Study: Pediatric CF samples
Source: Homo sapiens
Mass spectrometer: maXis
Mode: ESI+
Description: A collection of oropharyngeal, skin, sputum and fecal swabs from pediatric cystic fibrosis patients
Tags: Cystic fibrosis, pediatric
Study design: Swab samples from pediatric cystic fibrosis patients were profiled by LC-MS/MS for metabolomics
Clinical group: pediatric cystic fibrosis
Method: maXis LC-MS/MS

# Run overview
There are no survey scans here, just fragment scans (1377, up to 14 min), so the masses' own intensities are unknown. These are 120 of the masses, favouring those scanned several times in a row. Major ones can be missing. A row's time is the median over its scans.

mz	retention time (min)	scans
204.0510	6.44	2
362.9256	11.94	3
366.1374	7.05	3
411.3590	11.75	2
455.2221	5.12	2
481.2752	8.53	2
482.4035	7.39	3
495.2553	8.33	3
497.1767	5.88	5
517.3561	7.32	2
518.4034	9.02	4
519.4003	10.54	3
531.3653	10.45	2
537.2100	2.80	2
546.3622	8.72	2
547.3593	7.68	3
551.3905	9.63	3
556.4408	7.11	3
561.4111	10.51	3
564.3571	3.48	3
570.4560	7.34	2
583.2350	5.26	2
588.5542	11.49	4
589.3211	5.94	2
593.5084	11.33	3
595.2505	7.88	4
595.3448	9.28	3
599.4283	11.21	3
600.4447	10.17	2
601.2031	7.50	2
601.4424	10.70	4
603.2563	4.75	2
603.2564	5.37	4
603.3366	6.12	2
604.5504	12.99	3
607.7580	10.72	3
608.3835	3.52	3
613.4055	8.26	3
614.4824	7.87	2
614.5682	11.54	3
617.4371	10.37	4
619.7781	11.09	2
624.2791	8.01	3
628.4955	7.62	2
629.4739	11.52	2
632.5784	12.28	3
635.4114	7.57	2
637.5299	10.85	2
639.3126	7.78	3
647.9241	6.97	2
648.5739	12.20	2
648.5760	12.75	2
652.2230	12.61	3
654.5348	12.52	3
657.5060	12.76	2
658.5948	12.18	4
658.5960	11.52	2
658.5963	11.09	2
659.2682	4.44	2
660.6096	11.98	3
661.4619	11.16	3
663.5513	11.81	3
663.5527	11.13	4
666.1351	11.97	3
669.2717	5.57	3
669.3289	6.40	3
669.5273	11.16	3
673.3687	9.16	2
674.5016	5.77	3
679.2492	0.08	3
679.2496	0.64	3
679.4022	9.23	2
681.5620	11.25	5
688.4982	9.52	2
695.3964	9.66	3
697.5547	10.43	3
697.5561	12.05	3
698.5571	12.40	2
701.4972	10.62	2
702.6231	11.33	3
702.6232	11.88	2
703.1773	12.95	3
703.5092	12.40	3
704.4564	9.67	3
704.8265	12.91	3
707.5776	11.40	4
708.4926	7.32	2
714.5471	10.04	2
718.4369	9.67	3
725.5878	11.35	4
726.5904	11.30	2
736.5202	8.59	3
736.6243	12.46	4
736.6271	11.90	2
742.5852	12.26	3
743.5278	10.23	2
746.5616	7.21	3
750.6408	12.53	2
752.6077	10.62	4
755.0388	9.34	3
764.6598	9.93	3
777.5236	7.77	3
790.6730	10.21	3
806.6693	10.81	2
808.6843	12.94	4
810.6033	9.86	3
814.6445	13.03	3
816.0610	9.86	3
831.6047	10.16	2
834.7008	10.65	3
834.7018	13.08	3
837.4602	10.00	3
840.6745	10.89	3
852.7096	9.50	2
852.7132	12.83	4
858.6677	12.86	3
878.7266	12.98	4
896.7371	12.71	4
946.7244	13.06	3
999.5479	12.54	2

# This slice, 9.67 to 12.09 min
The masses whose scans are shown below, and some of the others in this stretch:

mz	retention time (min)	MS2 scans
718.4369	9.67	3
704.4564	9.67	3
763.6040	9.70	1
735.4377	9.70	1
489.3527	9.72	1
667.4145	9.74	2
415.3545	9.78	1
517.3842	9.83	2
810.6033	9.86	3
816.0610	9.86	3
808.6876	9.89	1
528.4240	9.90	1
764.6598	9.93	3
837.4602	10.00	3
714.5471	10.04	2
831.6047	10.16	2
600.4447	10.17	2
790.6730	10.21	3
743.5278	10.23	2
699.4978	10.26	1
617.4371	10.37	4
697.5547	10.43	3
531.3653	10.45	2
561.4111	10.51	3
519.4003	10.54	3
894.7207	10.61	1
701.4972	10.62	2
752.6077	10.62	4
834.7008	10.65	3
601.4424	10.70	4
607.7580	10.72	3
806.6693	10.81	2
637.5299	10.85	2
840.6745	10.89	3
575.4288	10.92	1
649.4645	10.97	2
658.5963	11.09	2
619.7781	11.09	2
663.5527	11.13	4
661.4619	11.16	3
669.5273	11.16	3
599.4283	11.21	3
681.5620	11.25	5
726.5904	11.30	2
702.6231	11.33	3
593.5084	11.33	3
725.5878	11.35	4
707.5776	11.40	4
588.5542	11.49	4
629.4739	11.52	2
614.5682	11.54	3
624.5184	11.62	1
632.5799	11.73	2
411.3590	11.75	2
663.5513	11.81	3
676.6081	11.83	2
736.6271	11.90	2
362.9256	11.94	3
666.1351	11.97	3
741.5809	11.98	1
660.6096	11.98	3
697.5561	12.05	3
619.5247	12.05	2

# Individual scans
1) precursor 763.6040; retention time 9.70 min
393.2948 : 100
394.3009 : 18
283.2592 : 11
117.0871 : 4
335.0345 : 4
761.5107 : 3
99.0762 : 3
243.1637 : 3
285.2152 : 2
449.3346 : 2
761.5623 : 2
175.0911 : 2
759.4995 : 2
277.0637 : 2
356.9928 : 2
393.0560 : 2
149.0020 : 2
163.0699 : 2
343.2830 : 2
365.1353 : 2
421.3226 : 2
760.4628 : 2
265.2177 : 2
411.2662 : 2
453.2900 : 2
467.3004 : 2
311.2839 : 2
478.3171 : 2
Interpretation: Ion formula probably C44H84NaO8+. Confidence 0.78.
Annotated peaks:
m/z 393.2948 C22H42NaO4+

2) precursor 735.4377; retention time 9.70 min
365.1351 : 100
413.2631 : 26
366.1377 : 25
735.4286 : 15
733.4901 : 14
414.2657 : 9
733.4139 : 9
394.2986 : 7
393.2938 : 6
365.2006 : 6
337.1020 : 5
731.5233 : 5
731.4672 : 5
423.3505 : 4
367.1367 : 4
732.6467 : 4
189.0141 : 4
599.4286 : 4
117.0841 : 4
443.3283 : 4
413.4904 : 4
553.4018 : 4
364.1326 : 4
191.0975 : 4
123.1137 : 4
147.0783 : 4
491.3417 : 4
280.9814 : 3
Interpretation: Tentative formulas, best first: C47H63N2OS2+ 0.15. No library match.

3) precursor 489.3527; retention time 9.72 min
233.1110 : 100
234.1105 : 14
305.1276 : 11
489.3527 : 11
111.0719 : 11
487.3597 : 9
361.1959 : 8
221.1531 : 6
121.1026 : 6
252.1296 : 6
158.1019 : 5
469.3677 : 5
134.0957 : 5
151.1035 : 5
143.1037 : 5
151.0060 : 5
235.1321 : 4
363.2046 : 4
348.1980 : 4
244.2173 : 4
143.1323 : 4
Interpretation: Ion formula probably C28H50NaO5+. This scan alone may not settle the call. Some main peaks are unassigned, so the spectrum may be mixed.

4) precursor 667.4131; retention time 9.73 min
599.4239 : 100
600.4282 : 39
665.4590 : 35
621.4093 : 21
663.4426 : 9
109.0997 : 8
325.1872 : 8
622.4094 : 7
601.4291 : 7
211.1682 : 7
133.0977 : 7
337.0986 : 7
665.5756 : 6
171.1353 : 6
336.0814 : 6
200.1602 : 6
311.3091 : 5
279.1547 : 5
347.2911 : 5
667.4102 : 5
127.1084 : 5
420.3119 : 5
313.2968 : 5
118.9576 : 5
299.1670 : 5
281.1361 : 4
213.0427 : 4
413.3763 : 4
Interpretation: Ion formula probably C38H60NaO8+. This scan alone may not settle the call. Confidence 0.79.
Annotated peaks:
m/z 667.4102 C38H60NaO8+ precursor
m/z 621.4093 C37H58NaO6+ loss of CH2O2
m/z 347.2911 C21H40NaO2+
m/z 279.1547 C14H24NaO4+
m/z 211.1682 C13H23O2+

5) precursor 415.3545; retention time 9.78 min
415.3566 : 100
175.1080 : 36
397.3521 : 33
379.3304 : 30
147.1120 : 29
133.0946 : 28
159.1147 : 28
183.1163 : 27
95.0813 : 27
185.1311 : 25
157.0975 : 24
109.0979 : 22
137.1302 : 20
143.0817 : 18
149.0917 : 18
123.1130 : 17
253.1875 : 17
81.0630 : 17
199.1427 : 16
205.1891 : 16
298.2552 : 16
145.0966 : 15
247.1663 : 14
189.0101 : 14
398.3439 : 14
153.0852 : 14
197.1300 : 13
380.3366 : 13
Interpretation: Ion formula probably C28H47O2+. Some main peaks are unassigned, so the spectrum may be mixed.

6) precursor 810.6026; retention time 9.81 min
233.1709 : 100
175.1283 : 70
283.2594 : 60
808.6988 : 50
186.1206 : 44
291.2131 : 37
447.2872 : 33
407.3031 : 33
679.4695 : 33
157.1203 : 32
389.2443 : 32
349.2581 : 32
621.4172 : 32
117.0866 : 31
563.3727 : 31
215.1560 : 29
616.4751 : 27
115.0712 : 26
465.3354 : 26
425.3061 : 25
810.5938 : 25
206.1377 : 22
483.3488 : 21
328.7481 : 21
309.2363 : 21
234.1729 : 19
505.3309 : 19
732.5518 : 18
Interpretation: Ion formula probably C46H85NO8P+. This scan alone may not settle the call.

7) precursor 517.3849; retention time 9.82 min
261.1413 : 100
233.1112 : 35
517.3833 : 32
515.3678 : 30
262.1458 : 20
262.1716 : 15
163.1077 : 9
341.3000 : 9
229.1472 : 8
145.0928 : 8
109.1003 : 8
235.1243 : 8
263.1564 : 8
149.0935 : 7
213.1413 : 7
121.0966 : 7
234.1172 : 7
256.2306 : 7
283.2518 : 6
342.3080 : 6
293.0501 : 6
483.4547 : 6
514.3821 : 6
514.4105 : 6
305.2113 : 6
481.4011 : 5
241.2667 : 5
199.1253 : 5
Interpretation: The ion is C30H54NaO5+. This scan alone may not settle the call. Some main peaks are unassigned, so the spectrum may be mixed.

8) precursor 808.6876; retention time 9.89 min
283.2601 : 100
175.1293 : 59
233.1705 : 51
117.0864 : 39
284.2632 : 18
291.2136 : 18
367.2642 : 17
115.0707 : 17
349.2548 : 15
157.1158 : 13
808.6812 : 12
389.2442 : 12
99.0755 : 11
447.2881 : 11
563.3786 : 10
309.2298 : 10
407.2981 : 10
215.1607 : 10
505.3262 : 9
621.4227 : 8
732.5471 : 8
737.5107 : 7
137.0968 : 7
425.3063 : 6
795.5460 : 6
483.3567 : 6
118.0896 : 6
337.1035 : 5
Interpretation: Ion formula probably C45H94NO10+. This scan alone may not settle the call. Some main peaks are unassigned, so the spectrum may be mixed.

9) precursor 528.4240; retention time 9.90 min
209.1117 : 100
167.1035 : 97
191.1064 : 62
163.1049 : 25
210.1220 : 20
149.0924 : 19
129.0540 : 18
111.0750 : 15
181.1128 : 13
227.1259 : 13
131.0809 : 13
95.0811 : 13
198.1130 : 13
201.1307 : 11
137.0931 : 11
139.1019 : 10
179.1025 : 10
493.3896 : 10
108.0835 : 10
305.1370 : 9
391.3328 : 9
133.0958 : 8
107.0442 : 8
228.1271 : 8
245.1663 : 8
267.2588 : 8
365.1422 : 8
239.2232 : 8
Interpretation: Ion formula probably C30H58NO6+. Some main peaks are unassigned, so the spectrum may be mixed.

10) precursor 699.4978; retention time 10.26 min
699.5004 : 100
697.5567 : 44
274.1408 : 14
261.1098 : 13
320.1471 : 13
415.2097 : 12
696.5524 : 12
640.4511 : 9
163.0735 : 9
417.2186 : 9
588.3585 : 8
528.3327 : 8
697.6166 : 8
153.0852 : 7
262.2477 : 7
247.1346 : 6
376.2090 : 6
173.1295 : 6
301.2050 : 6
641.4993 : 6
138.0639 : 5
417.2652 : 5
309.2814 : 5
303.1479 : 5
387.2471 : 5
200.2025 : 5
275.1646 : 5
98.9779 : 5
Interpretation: No confident formula. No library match.

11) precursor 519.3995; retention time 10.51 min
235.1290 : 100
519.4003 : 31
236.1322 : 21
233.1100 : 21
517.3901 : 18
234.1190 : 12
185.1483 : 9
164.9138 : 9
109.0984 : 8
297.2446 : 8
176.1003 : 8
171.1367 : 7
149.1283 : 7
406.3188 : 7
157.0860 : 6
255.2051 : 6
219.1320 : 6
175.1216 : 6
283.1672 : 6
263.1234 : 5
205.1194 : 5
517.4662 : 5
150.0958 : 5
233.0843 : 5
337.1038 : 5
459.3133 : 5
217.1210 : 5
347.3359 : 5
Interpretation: By mass alone: 157.0860 C8H13O3+, 149.1283 C6H17N2O2+. No confident formula. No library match.

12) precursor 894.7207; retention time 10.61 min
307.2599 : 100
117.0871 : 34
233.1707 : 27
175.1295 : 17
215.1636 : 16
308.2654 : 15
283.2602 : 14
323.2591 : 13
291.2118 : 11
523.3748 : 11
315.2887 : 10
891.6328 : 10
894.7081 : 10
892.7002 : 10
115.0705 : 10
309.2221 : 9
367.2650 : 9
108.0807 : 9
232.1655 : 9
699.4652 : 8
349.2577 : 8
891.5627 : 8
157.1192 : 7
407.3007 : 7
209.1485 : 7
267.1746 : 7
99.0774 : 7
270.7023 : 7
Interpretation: By mass alone: 108.0807 C7H10N+. No confident formula. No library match.

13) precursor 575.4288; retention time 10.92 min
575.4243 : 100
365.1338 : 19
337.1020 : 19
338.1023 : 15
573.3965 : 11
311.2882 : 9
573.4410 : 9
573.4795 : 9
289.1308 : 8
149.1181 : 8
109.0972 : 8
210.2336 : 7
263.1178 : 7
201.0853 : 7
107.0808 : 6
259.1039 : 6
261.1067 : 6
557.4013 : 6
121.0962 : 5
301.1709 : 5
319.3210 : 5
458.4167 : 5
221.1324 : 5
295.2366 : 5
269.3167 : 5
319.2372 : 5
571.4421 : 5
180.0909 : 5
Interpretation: By mass alone: 121.0962 C4H13N2O2+, 107.0808 C3H11N2O2+. No confident formula. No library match.

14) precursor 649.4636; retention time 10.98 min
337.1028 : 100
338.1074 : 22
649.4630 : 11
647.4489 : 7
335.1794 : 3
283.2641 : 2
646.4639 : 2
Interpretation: Tentative formulas, best first: C36H66NaO8+ 0.43. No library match.

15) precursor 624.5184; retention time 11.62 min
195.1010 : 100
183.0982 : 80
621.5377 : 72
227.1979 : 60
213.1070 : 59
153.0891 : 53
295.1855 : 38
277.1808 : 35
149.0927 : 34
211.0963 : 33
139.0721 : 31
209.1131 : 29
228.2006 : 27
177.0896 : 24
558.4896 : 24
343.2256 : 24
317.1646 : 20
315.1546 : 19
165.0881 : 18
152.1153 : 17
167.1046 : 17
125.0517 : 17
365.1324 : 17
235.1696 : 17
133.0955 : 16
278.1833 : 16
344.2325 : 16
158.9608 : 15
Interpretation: Ion formula probably C37H70NO6+. This scan alone may not settle the call. Some main peaks are unassigned, so the spectrum may be mixed.

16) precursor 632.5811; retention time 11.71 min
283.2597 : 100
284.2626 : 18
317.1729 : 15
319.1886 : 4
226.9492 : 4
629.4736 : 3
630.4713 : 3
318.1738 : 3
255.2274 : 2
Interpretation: Likely formula C37H74O6 ([M+NH4]+, ion C37H78NO6+). Some main peaks are unassigned, so the spectrum may be mixed.

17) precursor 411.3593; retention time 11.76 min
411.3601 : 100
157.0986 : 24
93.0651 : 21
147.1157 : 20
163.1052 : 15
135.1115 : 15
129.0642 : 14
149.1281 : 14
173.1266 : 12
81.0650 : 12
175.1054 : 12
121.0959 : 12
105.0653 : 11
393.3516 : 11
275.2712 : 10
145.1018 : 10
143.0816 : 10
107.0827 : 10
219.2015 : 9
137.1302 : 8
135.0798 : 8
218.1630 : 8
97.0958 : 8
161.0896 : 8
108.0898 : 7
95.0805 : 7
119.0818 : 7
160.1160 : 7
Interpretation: The ion is C29H47O+. This scan alone may not settle the call. Some main peaks are unassigned, so the spectrum may be mixed.

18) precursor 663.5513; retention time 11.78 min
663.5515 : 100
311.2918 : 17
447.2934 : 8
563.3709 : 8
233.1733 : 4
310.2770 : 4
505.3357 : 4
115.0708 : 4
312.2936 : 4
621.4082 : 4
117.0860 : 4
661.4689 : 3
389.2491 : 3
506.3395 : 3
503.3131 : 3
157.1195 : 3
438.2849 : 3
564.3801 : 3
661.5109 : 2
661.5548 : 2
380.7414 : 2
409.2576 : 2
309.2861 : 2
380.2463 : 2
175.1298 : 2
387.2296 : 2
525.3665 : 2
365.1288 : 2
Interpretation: Ion formula probably C41H75O6+. This scan alone may not settle the call.

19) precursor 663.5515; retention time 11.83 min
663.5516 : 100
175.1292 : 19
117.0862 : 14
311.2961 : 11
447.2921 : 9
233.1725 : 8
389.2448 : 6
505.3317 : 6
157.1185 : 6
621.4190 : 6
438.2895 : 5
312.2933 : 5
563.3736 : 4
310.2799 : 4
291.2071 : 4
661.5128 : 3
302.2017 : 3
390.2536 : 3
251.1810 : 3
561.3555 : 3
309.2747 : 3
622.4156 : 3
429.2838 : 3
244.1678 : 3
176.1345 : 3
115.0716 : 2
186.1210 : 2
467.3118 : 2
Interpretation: Ion formula probably C41H75O6+. This scan alone may not settle the call.

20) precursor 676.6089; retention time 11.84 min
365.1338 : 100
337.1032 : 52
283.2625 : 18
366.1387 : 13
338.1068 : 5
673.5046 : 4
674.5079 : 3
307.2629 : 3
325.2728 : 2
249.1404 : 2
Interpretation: Ion formula probably C39H82NO7+.

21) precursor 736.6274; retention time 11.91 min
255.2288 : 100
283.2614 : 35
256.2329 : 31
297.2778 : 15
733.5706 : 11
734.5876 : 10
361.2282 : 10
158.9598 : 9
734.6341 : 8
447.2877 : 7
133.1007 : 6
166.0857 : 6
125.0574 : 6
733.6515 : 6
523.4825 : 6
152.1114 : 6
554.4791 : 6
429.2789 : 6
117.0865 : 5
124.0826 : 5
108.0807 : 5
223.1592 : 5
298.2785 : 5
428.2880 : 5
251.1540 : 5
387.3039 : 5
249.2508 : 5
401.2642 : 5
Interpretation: By mass alone: 133.1007 C10H13+, 108.0807 C7H10N+. No confident formula. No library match.

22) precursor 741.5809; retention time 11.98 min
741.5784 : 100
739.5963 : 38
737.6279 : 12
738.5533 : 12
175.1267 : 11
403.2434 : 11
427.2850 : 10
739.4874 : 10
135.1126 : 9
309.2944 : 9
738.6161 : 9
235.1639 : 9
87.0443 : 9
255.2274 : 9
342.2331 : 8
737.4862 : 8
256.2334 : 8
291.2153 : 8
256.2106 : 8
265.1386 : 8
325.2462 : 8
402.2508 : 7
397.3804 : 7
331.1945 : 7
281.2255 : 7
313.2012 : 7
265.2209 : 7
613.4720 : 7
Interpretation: By mass alone: 135.1126 C5H15N2O2+, 87.0443 C4H7O2+. No confident formula. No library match.

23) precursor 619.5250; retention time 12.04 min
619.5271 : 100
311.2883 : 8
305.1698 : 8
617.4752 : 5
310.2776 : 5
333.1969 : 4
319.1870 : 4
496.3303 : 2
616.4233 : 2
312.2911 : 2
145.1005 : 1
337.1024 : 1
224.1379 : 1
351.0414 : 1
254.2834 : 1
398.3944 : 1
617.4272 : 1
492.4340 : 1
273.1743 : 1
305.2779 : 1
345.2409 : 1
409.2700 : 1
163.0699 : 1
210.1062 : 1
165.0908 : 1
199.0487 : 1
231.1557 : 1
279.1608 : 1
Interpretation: Ion formula probably C37H72NaO5+. Another ion of the same compound would help confirm this.

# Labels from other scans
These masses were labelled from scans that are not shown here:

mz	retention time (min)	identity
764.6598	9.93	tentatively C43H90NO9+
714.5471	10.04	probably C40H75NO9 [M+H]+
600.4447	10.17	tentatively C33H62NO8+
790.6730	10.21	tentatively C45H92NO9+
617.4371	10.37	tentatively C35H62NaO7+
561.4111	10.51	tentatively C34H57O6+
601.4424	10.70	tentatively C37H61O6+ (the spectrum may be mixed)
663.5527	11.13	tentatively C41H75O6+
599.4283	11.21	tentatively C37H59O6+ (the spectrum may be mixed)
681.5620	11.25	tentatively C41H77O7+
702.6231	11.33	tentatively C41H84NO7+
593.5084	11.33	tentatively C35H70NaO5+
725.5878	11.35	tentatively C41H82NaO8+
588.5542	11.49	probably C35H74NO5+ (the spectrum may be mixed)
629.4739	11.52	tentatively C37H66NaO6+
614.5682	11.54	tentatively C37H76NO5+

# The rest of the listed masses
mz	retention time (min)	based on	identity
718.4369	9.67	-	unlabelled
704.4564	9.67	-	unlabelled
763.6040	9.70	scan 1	tentatively C44H84NaO8+
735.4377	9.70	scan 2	unlabelled
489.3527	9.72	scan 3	tentatively C28H50NaO5+ (the spectrum may be mixed)
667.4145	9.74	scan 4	tentatively C38H60NaO8+
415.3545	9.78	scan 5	tentatively C28H47O2+ (the spectrum may be mixed)
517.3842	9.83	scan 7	probably C30H54NaO5+ (the spectrum may be mixed)
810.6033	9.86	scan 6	tentatively C46H85NO8P+
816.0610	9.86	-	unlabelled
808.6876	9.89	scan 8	tentatively C45H94NO10+ (the spectrum may be mixed)
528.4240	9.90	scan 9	tentatively C30H58NO6+ (the spectrum may be mixed)
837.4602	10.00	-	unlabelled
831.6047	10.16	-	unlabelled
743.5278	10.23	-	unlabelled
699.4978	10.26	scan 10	unlabelled
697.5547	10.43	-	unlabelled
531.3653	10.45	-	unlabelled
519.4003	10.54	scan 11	unlabelled
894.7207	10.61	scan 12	unlabelled
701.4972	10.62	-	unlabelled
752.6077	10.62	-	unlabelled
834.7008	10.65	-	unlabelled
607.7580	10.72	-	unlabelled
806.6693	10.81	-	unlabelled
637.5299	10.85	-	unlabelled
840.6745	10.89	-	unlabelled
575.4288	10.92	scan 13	unlabelled
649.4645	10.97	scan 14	unlabelled
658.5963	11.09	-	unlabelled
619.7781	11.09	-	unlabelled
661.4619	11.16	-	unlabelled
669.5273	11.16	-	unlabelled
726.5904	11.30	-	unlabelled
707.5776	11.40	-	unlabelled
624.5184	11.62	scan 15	tentatively C37H70NO6+ (the spectrum may be mixed)
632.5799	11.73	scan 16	probably C37H74O6 [M+NH4]+ (the spectrum may be mixed)
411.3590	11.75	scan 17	probably C29H47O+ (the spectrum may be mixed)
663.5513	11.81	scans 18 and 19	tentatively C41H75O6+
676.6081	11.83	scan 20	tentatively C39H82NO7+
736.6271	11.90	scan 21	unlabelled
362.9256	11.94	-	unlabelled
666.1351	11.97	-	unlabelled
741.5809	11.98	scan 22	unlabelled
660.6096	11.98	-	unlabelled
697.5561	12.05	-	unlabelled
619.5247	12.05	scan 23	tentatively C37H72NaO5+